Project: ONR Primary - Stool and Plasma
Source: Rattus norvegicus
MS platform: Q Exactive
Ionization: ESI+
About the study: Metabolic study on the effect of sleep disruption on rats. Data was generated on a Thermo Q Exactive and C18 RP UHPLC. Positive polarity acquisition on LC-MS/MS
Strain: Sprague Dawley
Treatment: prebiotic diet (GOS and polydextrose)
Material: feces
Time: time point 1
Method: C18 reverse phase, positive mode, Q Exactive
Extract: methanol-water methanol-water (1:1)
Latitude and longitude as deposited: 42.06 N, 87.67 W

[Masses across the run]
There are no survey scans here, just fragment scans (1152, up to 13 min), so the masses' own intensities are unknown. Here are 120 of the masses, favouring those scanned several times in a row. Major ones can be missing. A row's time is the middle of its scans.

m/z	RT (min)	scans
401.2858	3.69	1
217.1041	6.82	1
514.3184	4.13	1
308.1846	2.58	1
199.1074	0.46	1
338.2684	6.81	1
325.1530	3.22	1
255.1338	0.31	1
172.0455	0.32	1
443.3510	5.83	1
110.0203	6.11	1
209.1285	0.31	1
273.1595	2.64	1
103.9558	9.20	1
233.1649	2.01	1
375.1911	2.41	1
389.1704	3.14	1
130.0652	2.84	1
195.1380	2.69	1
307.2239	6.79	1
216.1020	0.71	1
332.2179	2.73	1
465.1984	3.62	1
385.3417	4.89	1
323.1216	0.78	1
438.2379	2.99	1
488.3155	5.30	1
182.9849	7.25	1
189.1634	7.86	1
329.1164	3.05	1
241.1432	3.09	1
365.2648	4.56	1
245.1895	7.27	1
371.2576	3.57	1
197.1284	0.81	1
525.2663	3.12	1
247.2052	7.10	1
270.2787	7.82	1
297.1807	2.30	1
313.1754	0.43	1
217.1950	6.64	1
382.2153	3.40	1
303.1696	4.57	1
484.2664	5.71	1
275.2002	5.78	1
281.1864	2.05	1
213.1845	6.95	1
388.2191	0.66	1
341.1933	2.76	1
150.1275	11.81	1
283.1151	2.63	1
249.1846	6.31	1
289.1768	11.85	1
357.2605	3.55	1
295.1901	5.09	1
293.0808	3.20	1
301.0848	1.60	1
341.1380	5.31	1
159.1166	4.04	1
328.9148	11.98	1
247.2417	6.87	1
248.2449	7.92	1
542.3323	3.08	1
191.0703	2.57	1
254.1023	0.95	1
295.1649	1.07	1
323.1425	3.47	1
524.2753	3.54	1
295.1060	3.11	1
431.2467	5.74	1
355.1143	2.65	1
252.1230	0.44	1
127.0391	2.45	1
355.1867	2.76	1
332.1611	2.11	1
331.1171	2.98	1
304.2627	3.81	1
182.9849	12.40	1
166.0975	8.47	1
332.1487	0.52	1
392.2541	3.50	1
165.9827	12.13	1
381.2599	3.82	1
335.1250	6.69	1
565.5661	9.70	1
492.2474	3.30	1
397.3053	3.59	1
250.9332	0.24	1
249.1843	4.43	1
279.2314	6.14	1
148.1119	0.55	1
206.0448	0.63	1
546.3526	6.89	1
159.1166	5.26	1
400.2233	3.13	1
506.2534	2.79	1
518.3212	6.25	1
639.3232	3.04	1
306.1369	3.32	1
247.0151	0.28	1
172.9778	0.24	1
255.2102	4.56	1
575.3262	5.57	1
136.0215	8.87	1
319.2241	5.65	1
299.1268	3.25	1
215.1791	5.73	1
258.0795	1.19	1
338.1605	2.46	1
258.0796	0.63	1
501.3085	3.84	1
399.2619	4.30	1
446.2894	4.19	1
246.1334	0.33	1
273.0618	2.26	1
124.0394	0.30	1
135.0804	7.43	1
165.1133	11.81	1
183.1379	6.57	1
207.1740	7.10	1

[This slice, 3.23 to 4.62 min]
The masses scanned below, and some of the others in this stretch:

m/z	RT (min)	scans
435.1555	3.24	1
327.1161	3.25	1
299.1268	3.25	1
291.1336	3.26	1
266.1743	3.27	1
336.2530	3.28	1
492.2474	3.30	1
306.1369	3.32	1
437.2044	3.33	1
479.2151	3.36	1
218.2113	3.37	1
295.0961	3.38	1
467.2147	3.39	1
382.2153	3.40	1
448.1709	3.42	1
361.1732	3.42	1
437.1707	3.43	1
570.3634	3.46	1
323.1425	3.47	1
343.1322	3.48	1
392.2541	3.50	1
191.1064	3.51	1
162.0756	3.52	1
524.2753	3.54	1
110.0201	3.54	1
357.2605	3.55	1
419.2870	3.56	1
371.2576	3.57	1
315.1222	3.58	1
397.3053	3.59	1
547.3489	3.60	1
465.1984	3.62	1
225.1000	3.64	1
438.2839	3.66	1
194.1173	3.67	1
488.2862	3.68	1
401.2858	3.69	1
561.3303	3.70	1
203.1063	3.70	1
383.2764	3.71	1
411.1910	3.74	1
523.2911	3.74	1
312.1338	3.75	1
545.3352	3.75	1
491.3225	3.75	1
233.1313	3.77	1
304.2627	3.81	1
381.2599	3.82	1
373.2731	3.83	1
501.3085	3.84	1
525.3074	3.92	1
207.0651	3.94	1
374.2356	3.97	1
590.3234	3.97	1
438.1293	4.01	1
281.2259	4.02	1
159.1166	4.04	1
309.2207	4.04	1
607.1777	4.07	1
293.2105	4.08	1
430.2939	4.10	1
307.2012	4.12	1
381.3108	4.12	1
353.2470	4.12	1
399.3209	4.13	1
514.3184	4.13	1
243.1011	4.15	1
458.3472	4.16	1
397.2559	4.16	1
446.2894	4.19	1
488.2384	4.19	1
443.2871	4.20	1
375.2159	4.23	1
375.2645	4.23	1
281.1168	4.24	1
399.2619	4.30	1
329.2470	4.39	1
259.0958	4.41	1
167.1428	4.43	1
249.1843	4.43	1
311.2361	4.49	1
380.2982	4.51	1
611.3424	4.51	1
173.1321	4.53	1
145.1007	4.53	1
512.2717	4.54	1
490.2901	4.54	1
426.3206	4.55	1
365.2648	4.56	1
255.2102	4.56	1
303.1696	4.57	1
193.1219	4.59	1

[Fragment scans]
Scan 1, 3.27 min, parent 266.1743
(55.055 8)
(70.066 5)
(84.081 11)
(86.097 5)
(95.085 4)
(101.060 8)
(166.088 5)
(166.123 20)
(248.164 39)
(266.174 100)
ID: Neutral losses: H2O to 248.164. Small ions: 166.123 C10H16NO+, 101.060 C5H9O2+, 95.085 C7H11+, 86.097 C5H12N+, 84.081 C5H10N+, 70.066 C4H8N+. Commonly read as 84.081 (lysine or pipecolate immonium), though other structures fit.

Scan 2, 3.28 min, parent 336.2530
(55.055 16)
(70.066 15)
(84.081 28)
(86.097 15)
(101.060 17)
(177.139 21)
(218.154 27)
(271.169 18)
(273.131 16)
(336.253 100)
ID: The ion is C20H34NO3+.
Peaks: 55.055 C4H7+; 70.066 C4H8N+; 84.081 C5H10N+; 86.097 C5H12N+; 101.060 C5H9O2+; 218.154 C14H20NO+; 336.253 C20H34NO3+ precursor

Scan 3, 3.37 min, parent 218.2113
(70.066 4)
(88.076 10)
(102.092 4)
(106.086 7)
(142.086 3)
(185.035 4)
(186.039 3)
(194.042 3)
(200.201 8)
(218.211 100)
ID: The ion is C12H28NO2+.
Peaks: 200.201 C12H26NO+ loss of H2O; 218.211 C12H28NO2+ precursor

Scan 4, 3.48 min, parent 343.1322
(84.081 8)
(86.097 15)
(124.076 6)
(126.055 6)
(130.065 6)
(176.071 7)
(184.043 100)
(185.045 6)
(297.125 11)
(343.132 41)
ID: Best ion formula, uncertain: C15H23N2O5S+.
Peaks: 84.081 C5H10N+; 86.097 C5H12N+; 124.076 C7H10NO+; 126.055 C6H8NO2+; 130.065 C9H8N+; 176.071 C10H10NO2+; 184.043 C8H10NO2S+; 343.132 C15H23N2O5S+ precursor

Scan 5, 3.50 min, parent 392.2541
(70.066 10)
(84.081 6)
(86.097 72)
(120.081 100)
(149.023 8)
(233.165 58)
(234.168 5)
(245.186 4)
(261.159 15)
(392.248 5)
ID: Tentatively Phe-Leu-Ile, CCC(C)C(NC(=O)C(CC(C)C)NC(=O)C(N)Cc1ccccc1)C(=O)O or a related isomer (C21H33N3O4, [M+H]+).
Peaks: 70.066 C4H8N+; 84.081 C5H10N+; 86.097 C5H12N+; 120.081 C8H10N+; 149.023 C8H5O3+; 233.165 C14H21N2O+

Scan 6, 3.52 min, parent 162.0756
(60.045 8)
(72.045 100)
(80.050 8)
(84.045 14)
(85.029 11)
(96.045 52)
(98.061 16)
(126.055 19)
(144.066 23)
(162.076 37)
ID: The ion is C6H12NO4+. Likely class: Organooxygen compounds.
Peaks: 60.045 C2H6NO+; 72.045 C3H6NO+ loss of C3H6O3; 80.050 C5H6N+; 84.045 C4H6NO+ loss of C2H6O3; 85.029 C4H5O2+ loss of C2H7NO2; 96.045 C5H6NO+; 98.061 C5H8NO+ loss of CH2O2 + H2O; 126.055 C6H8NO2+ loss of 2 H2O; 144.066 C6H10NO3+ loss of H2O; 162.076 C6H12NO4+ precursor

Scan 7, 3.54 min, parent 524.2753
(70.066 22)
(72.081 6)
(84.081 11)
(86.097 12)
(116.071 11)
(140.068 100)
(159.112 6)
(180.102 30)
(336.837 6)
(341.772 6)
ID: Small ions: 116.071 C5H10NO2+, 86.097 C5H12N+, 84.081 C5H10N+, 72.081 C4H10N+.

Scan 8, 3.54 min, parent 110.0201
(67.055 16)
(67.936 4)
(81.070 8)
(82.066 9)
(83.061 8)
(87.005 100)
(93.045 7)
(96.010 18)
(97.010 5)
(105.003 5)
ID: Likely inorganic or metal-containing ion. A better scan would help confirm this.

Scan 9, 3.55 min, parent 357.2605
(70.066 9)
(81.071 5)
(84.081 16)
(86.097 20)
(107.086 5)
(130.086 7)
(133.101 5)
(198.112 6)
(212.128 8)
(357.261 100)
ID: Small ions: 133.101 C10H13+, 130.086 C6H12NO2+, 107.086 C8H11+, 86.097 C5H12N+, 84.081 C5H10N+. Commonly read as 86.097 (leucine or isoleucine immonium), 84.081 (lysine or pipecolate immonium), though other structures fit.

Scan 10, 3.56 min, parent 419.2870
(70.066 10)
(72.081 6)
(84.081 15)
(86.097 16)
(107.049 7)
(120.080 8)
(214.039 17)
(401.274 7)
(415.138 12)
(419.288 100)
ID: The ion is C22H40N2NaO4+. This ion alone may not settle the call.

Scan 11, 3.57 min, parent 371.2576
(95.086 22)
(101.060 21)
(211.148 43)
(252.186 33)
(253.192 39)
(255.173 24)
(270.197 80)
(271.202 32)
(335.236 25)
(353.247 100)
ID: Neutral losses: H2O to 353.247, 2 H2O to 335.236. Small ions: 101.060 C5H9O2+, 95.086 C7H11+.

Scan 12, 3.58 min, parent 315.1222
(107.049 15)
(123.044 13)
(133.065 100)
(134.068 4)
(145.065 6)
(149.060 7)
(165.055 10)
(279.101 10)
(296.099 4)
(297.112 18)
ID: Ion C18H19O5+, likely [M+H]+ of C18H18O5; structure open.
Peaks: 107.049 C7H7O+; 123.044 C7H7O2+; 133.065 C9H9O+; 145.065 C10H9O+; 149.060 C9H9O2+; 165.055 C9H9O3+; 297.112 C18H17O4+ loss of H2O
Chance of each structure for C18H18O5 [M+H]+: 5-Hydroxyenterolactone, O=C1OCC(Cc2cccc(O)c2)C1Cc1cc(O)cc(O)c1, p=26%; 4'-Hydroxyenterolactone, O=C1OCC(Cc2ccc(O)c(O)c2)C1Cc1cccc(O)c1, p=10%; 4-Hydroxyenterolactone, O=C1OCC(Cc2cccc(O)c2)C1Cc1ccc(O)c(O)c1, p=8%; 6'-Hydroxyenterolactone, O=C1OCC(Cc2cc(O)ccc2O)C1Cc1cccc(O)c1, p=4%; 6-Hydroxyenterolactone, O=C1OCC(Cc2cccc(O)c2)C1Cc1cc(O)ccc1O, p=4%; none of these, p=48%

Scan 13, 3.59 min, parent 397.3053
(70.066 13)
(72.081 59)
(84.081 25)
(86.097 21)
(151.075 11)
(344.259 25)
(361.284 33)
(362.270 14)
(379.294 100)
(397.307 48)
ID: Ion C22H41N2O4+, likely [M+H]+ of C22H40N2O4; structure open.
Peaks: 70.066 C4H8N+; 72.081 C4H10N+; 84.081 C5H10N+; 86.097 C5H12N+; 151.075 C9H11O2+; 344.259 C22H34NO2+ loss of 2 H2O + NH3; 362.270 C22H36NO3+ loss of H2O + NH3; 397.307 C22H41N2O4+ precursor

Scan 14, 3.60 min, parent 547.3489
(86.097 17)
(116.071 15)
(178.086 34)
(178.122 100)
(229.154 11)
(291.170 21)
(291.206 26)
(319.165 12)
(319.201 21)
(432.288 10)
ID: Formula candidates: C29H47N4O6+, score 0.12. Small ions: 116.071 C5H10NO2+, 86.097 C5H12N+. Commonly read as 86.097 (leucine or isoleucine immonium), though other structures fit.

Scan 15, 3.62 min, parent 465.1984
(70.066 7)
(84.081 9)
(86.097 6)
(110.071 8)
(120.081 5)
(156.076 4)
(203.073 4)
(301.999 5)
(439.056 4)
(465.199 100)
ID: Ion C24H30N2NaO6+, likely [M+Na]+ of C24H30N2O6; structure open. Likely class: Cinnamic acids and derivatives. This ion alone may not settle the call.
Peaks: 70.066 C4H8N+; 84.081 C5H10N+; 86.097 C5H12N+; 120.081 C8H10N+; 203.073 C15H9N+•; 465.199 C24H30N2NaO6+ precursor

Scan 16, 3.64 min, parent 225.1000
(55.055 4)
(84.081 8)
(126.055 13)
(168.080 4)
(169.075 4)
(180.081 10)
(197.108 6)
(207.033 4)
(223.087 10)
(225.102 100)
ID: Neutral losses: C2H8NO4P to 84.081. Small ions: 126.055 C6H8NO2+, 84.081 C5H10N+. Commonly read as 84.081 (lysine or pipecolate immonium), though other structures fit.

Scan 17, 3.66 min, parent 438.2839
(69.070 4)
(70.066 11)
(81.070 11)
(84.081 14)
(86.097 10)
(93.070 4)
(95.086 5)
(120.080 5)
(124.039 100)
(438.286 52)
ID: Formula candidates: C24H40NO6+, score 0.77. If C24H40NO6+: assigned product ions: 95.086 C7H11+, 93.070 C7H9+, 81.070 C6H9+, 69.070 C5H9+.

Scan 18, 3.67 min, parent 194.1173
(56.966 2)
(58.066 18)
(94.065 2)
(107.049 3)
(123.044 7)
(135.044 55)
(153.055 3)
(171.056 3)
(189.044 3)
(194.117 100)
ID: [M]+ of C11H16NO2; best candidate, uncertain: (4-carboxyphenyl)methyl-trimethylazanium, C[N+](C)(C)Cc1ccc(C(=O)O)cc1.
Peaks: 58.066 C3H8N+; 94.065 C6H8N+; 107.049 C7H7O+ loss of C4H9NO; 123.044 C7H7O2+ loss of C4H9N; 135.044 C8H7O2+ loss of C3H9N; 194.117 C11H16NO2+ precursor
Chance of each structure for C11H16NO2 [M]+: (4-carboxyphenyl)methyl-trimethylazanium, C[N+](C)(C)Cc1ccc(C(=O)O)cc1, p=55%; (3-carboxyphenyl)methyl-trimethylazanium, C[N+](C)(C)Cc1cccc(C(=O)O)c1, p=6%; none of these, p=39%

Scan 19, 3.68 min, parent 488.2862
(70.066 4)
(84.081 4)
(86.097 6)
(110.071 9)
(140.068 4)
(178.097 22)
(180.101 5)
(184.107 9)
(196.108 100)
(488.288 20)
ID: Small ions: 110.071 C5H8N3+, 86.097 C5H12N+.

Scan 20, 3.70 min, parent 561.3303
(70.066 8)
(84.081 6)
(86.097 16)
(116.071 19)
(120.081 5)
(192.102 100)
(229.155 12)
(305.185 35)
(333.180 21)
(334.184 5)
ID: Best ion formula, uncertain: C29H45N4O7+.
Peaks: 70.066 C4H8N+; 84.081 C5H10N+; 86.097 C5H12N+; 116.071 C5H10NO2+; 120.081 C8H10N+; 192.102 C11H14NO2+; 229.155 C11H21N2O3+; 333.180 C18H25N2O4+

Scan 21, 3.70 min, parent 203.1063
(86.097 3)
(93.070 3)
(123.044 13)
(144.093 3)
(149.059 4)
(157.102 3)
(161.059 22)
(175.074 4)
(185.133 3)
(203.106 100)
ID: Neutral losses: C2H4 to 175.074, C3H6 to 161.059, CH2O2 to 157.102. Small ions: 157.102 C12H13+, 123.044 C7H7O2+, 93.070 C7H9+, 86.097 C5H12N+.

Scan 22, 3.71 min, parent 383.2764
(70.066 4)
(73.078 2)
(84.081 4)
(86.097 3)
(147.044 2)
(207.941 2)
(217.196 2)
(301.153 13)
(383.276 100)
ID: Small ions: 86.097 C5H12N+, 84.081 C5H10N+. Commonly read as 86.097 (leucine or isoleucine immonium), 84.081 (lysine or pipecolate immonium), though other structures fit.

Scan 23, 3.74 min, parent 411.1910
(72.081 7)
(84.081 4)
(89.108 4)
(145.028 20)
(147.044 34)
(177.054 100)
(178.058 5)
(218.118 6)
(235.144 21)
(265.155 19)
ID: Likely COc1cc(C=CC(=O)NCCCCNC(=O)C=Cc2ccc(O)cc2)ccc1O (C23H26N2O5, [M+H]+).
Peaks: 72.081 C4H10N+; 84.081 C5H10N+; 145.028 C9H5O2+; 147.044 C9H7O2+ coumaroyl acylium; 177.054 C10H9O3+ feruloyl acylium; 218.118 C13H16NO2+; 235.144 C13H19N2O2+; 265.155 C14H21N2O3+
Chance of each structure for C23H26N2O5 [M+H]+: COc1cc(C=CC(=O)NCCCCNC(=O)C=Cc2ccc(O)cc2)ccc1O, p=70%; Coumaroyl feruloylputrescine, COc1cc(C=CC(=O)N(CCCCN)C(=O)C=Cc2ccc(O)cc2)ccc1O, p=4%; none of these, p=26%

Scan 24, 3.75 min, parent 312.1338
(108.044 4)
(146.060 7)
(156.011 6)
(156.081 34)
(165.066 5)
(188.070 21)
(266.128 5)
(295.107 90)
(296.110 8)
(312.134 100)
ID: Ion C17H18N3O3+, likely [M+H]+ of C17H17N3O3; structure open.
Peaks: 108.044 C6H6NO+; 146.060 C9H8NO+; 156.081 C11H10N+; 165.066 C8H9N2O2+; 188.070 C11H10NO2+; 266.128 C16H16N3O+ loss of CH2O2; 295.107 C17H15N2O3+ loss of NH3; 312.134 C17H18N3O3+ precursor

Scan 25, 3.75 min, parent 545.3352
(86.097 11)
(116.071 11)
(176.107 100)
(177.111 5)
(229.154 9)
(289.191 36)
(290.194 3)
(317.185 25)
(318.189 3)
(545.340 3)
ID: Ion C29H45N4O6+, likely [M+H]+ of C29H44N4O6; structure open.
Peaks: 86.097 C5H12N+; 116.071 C5H10NO2+; 176.107 C11H14NO+; 229.154 C11H21N2O3+; 289.191 C17H25N2O2+; 317.185 C18H25N2O3+; 545.340 C29H45N4O6+ precursor

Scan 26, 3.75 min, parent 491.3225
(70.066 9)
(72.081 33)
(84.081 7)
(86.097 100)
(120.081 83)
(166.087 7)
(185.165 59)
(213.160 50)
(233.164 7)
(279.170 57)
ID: Tentatively CC(C)CC(N)C(=O)NC(CC(C)C)C(=O)NC(C(=O)NC(Cc1ccccc1)C(=O)O)C(C)C or a related isomer (C26H42N4O5, [M+H]+).
Peaks: 70.066 C4H8N+; 72.081 C4H10N+; 84.081 C5H10N+; 86.097 C5H12N+; 120.081 C8H10N+; 166.087 C9H12NO2+; 185.165 C10H21N2O+; 213.160 C11H21N2O2+; 233.164 C14H21N2O+; 279.170 C15H23N2O3+

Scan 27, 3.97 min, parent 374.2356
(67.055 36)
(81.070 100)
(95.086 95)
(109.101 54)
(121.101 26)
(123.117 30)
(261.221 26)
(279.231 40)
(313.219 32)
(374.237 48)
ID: Formula candidates: C19H36NO4S+, score 0.85. The first would be C19H35NO4S as [M+H]+. If C19H36NO4S+: peaks explained: 313.219 C18H33O2S+, 261.221 C18H29O+, 123.117 C9H15+, 121.101 C9H13+, 109.101 C8H13+, 95.086 C7H11+, 81.070 C6H9+, 67.055 C5H7+.

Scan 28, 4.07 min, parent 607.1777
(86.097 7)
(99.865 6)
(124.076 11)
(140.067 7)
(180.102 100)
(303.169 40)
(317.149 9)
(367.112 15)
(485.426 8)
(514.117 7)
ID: Small ions: 124.076 C7H10NO+, 86.097 C5H12N+.

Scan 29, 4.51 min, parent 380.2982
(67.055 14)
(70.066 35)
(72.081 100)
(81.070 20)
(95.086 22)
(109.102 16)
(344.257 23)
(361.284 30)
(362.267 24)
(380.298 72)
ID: Small ions: 109.102 C8H13+, 95.086 C7H11+, 81.070 C6H9+, 72.081 C4H10N+, 70.066 C4H8N+, 67.055 C5H7+. Commonly read as 70.066 (proline immonium), though other structures fit.

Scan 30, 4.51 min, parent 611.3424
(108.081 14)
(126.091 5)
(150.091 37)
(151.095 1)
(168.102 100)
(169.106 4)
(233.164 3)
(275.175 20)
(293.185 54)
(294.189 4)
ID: Best ion formula, uncertain: C33H47N4O7+. Likely class: Tetrapyrroles and derivatives. A better scan would help confirm this.
Peaks: 108.081 C7H10N+; 126.091 C7H12NO+; 150.091 C9H12NO+; 168.102 C9H14NO2+; 293.185 C16H25N2O3+

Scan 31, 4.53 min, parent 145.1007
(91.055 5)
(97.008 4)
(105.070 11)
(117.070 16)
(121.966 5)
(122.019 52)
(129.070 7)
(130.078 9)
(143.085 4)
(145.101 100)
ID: The ion is C11H13+.

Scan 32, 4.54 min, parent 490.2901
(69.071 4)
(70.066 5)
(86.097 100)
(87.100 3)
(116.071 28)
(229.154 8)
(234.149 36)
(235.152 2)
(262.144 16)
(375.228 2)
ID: Best ion formula, uncertain: C26H40N3O6+.
Peaks: 70.066 C4H8N+; 86.097 C5H12N+; 116.071 C5H10NO2+; 229.154 C11H21N2O3+; 234.149 C14H20NO2+; 262.144 C15H20NO3+

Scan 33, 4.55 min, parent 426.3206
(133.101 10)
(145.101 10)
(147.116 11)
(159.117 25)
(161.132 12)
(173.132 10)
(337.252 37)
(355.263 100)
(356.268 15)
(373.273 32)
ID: Likely Muricholic acid, CC(CCC(=O)O)C1CCC2C3C(O)C(O)C4CC(O)CCC4(C)C3CCC12C (C24H40O5, [M+NH4]+).
Peaks: 133.101 C10H13+; 145.101 C11H13+; 147.116 C11H15+; 159.117 C12H15+; 161.132 C12H17+; 173.132 C13H17+; 337.252 C24H33O+; 355.263 C24H35O2+
Chance of each structure for C24H40O5 [M+NH4]+: Muricholic acid, CC(CCC(=O)O)C1CCC2C3C(O)C(O)C4CC(O)CCC4(C)C3CCC12C, p=73%; CC(CCC(=O)O)C1CCC2C3C(O)CC4CC(O)CCC4(C)C3C(O)CC12C, p=5%; none of these, p=22%

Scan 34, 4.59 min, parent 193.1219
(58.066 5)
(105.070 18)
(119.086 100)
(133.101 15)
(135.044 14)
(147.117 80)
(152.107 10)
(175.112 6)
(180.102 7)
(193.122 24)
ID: Ion C12H17O2+, likely [M+H]+ of C12H16O2; structure open.
Peaks: 105.070 C8H9+ loss of C4H8O2; 119.086 C9H11+ loss of C3H6O2; 133.101 C10H13+ loss of C2H4O2; 135.044 C8H7O2+ loss of C4H10; 147.117 C11H15+ loss of CH2O2; 175.112 C12H15O+ loss of H2O; 193.122 C12H17O2+ precursor

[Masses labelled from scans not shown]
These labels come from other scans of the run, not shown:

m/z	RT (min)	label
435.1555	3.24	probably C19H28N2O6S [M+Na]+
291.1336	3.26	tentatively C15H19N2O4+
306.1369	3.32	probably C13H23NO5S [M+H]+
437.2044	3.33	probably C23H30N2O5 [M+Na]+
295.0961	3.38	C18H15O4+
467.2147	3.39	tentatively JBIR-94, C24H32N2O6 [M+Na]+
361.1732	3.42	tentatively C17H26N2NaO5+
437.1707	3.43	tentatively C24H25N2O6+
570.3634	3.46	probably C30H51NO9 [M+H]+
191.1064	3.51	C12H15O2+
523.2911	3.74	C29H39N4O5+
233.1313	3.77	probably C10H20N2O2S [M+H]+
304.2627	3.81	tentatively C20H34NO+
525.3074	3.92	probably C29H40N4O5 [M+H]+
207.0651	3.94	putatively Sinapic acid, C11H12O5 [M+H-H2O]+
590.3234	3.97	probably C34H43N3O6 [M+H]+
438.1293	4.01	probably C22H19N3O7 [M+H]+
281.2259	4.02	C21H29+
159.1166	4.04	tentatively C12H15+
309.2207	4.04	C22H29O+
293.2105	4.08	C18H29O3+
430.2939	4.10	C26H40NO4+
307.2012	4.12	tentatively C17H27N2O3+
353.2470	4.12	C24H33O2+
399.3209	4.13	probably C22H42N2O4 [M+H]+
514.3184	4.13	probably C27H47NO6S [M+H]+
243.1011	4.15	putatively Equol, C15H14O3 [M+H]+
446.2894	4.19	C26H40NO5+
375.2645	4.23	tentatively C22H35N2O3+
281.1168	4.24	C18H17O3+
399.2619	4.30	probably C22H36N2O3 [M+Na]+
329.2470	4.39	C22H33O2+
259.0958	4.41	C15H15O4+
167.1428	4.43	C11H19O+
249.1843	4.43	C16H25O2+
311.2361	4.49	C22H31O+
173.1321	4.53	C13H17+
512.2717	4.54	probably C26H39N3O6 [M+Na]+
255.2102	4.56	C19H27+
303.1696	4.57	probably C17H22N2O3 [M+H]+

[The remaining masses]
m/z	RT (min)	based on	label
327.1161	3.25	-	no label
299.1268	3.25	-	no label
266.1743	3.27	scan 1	no label
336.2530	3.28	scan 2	C20H34NO3+
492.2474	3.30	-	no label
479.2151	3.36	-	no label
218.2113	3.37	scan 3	C12H28NO2+
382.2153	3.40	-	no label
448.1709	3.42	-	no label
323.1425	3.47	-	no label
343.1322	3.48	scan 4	tentatively C15H23N2O5S+
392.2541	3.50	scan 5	tentatively Phe-Leu-Ile or an isomer, C21H33N3O4 [M+H]+
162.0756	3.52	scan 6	C6H12NO4+
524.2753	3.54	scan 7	no label
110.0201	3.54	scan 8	probably an inorganic or metal-containing ion
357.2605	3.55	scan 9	no label
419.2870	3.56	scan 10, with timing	probably [M+Na]+ of the molecule that gives 397.3053 (C22H40N2O4)
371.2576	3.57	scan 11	no label
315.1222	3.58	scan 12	probably C18H18O5 [M+H]+
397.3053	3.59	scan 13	probably C22H40N2O4 [M+H]+
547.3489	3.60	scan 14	no label
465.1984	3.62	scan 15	probably C24H30N2O6 [M+Na]+
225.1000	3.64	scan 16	no label
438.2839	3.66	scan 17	no label
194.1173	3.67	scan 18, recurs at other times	tentatively (4-carboxyphenyl)methyl-trimethylazanium, C11H16NO2 [M]+, usually a lab contaminant (perhaps background, or a peak's tail)
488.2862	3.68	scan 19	no label
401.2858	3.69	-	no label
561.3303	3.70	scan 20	tentatively C29H45N4O7+
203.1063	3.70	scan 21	no label
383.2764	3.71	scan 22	no label
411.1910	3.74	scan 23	likely COc1cc(C=CC(=O)NCCCCNC(=O)C=Cc2ccc(O)cc2)ccc1O, C23H26N2O5 [M+H]+
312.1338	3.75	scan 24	probably C17H17N3O3 [M+H]+
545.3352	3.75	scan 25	probably C29H44N4O6 [M+H]+
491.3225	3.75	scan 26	tentatively CC(C)CC(N)C(=O)NC(CC(C)C)C(=O)NC(C(=O)NC(Cc1ccccc1)C(=O)O)C(C)C or an isomer, C26H42N4O5 [M+H]+
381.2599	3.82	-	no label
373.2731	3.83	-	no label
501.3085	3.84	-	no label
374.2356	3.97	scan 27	no label
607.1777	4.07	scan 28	no label
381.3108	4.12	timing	probably [M+H-H2O]+ of the molecule that gives 399.3209 (C22H42N2O4)
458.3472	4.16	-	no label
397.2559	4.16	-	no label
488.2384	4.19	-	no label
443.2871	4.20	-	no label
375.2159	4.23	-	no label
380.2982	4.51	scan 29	no label
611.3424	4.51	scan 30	tentatively C33H47N4O7+
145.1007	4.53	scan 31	probably C11H13+
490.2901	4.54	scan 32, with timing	probably [M+H]+ of the molecule that gives 512.2717 (C26H39N3O6)
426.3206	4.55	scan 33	likely Muricholic acid, C24H40O5 [M+NH4]+
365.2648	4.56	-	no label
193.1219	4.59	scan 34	probably C12H16O2 [M+H]+

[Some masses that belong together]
- At 3.59 min, 2 masses probably come from one molecule, C22H40N2O4: 397.3053 [M+H]+ and 419.2870 [M+Na]+.
- At 4.13 min, 2 masses probably come from one molecule, C22H42N2O4: 399.3209 [M+H]+ and 381.3108 [M+H-H2O]+.
- At 4.54 min, 2 masses probably come from one molecule, C26H39N3O6: 512.2717 [M+Na]+ and 490.2901 [M+H]+.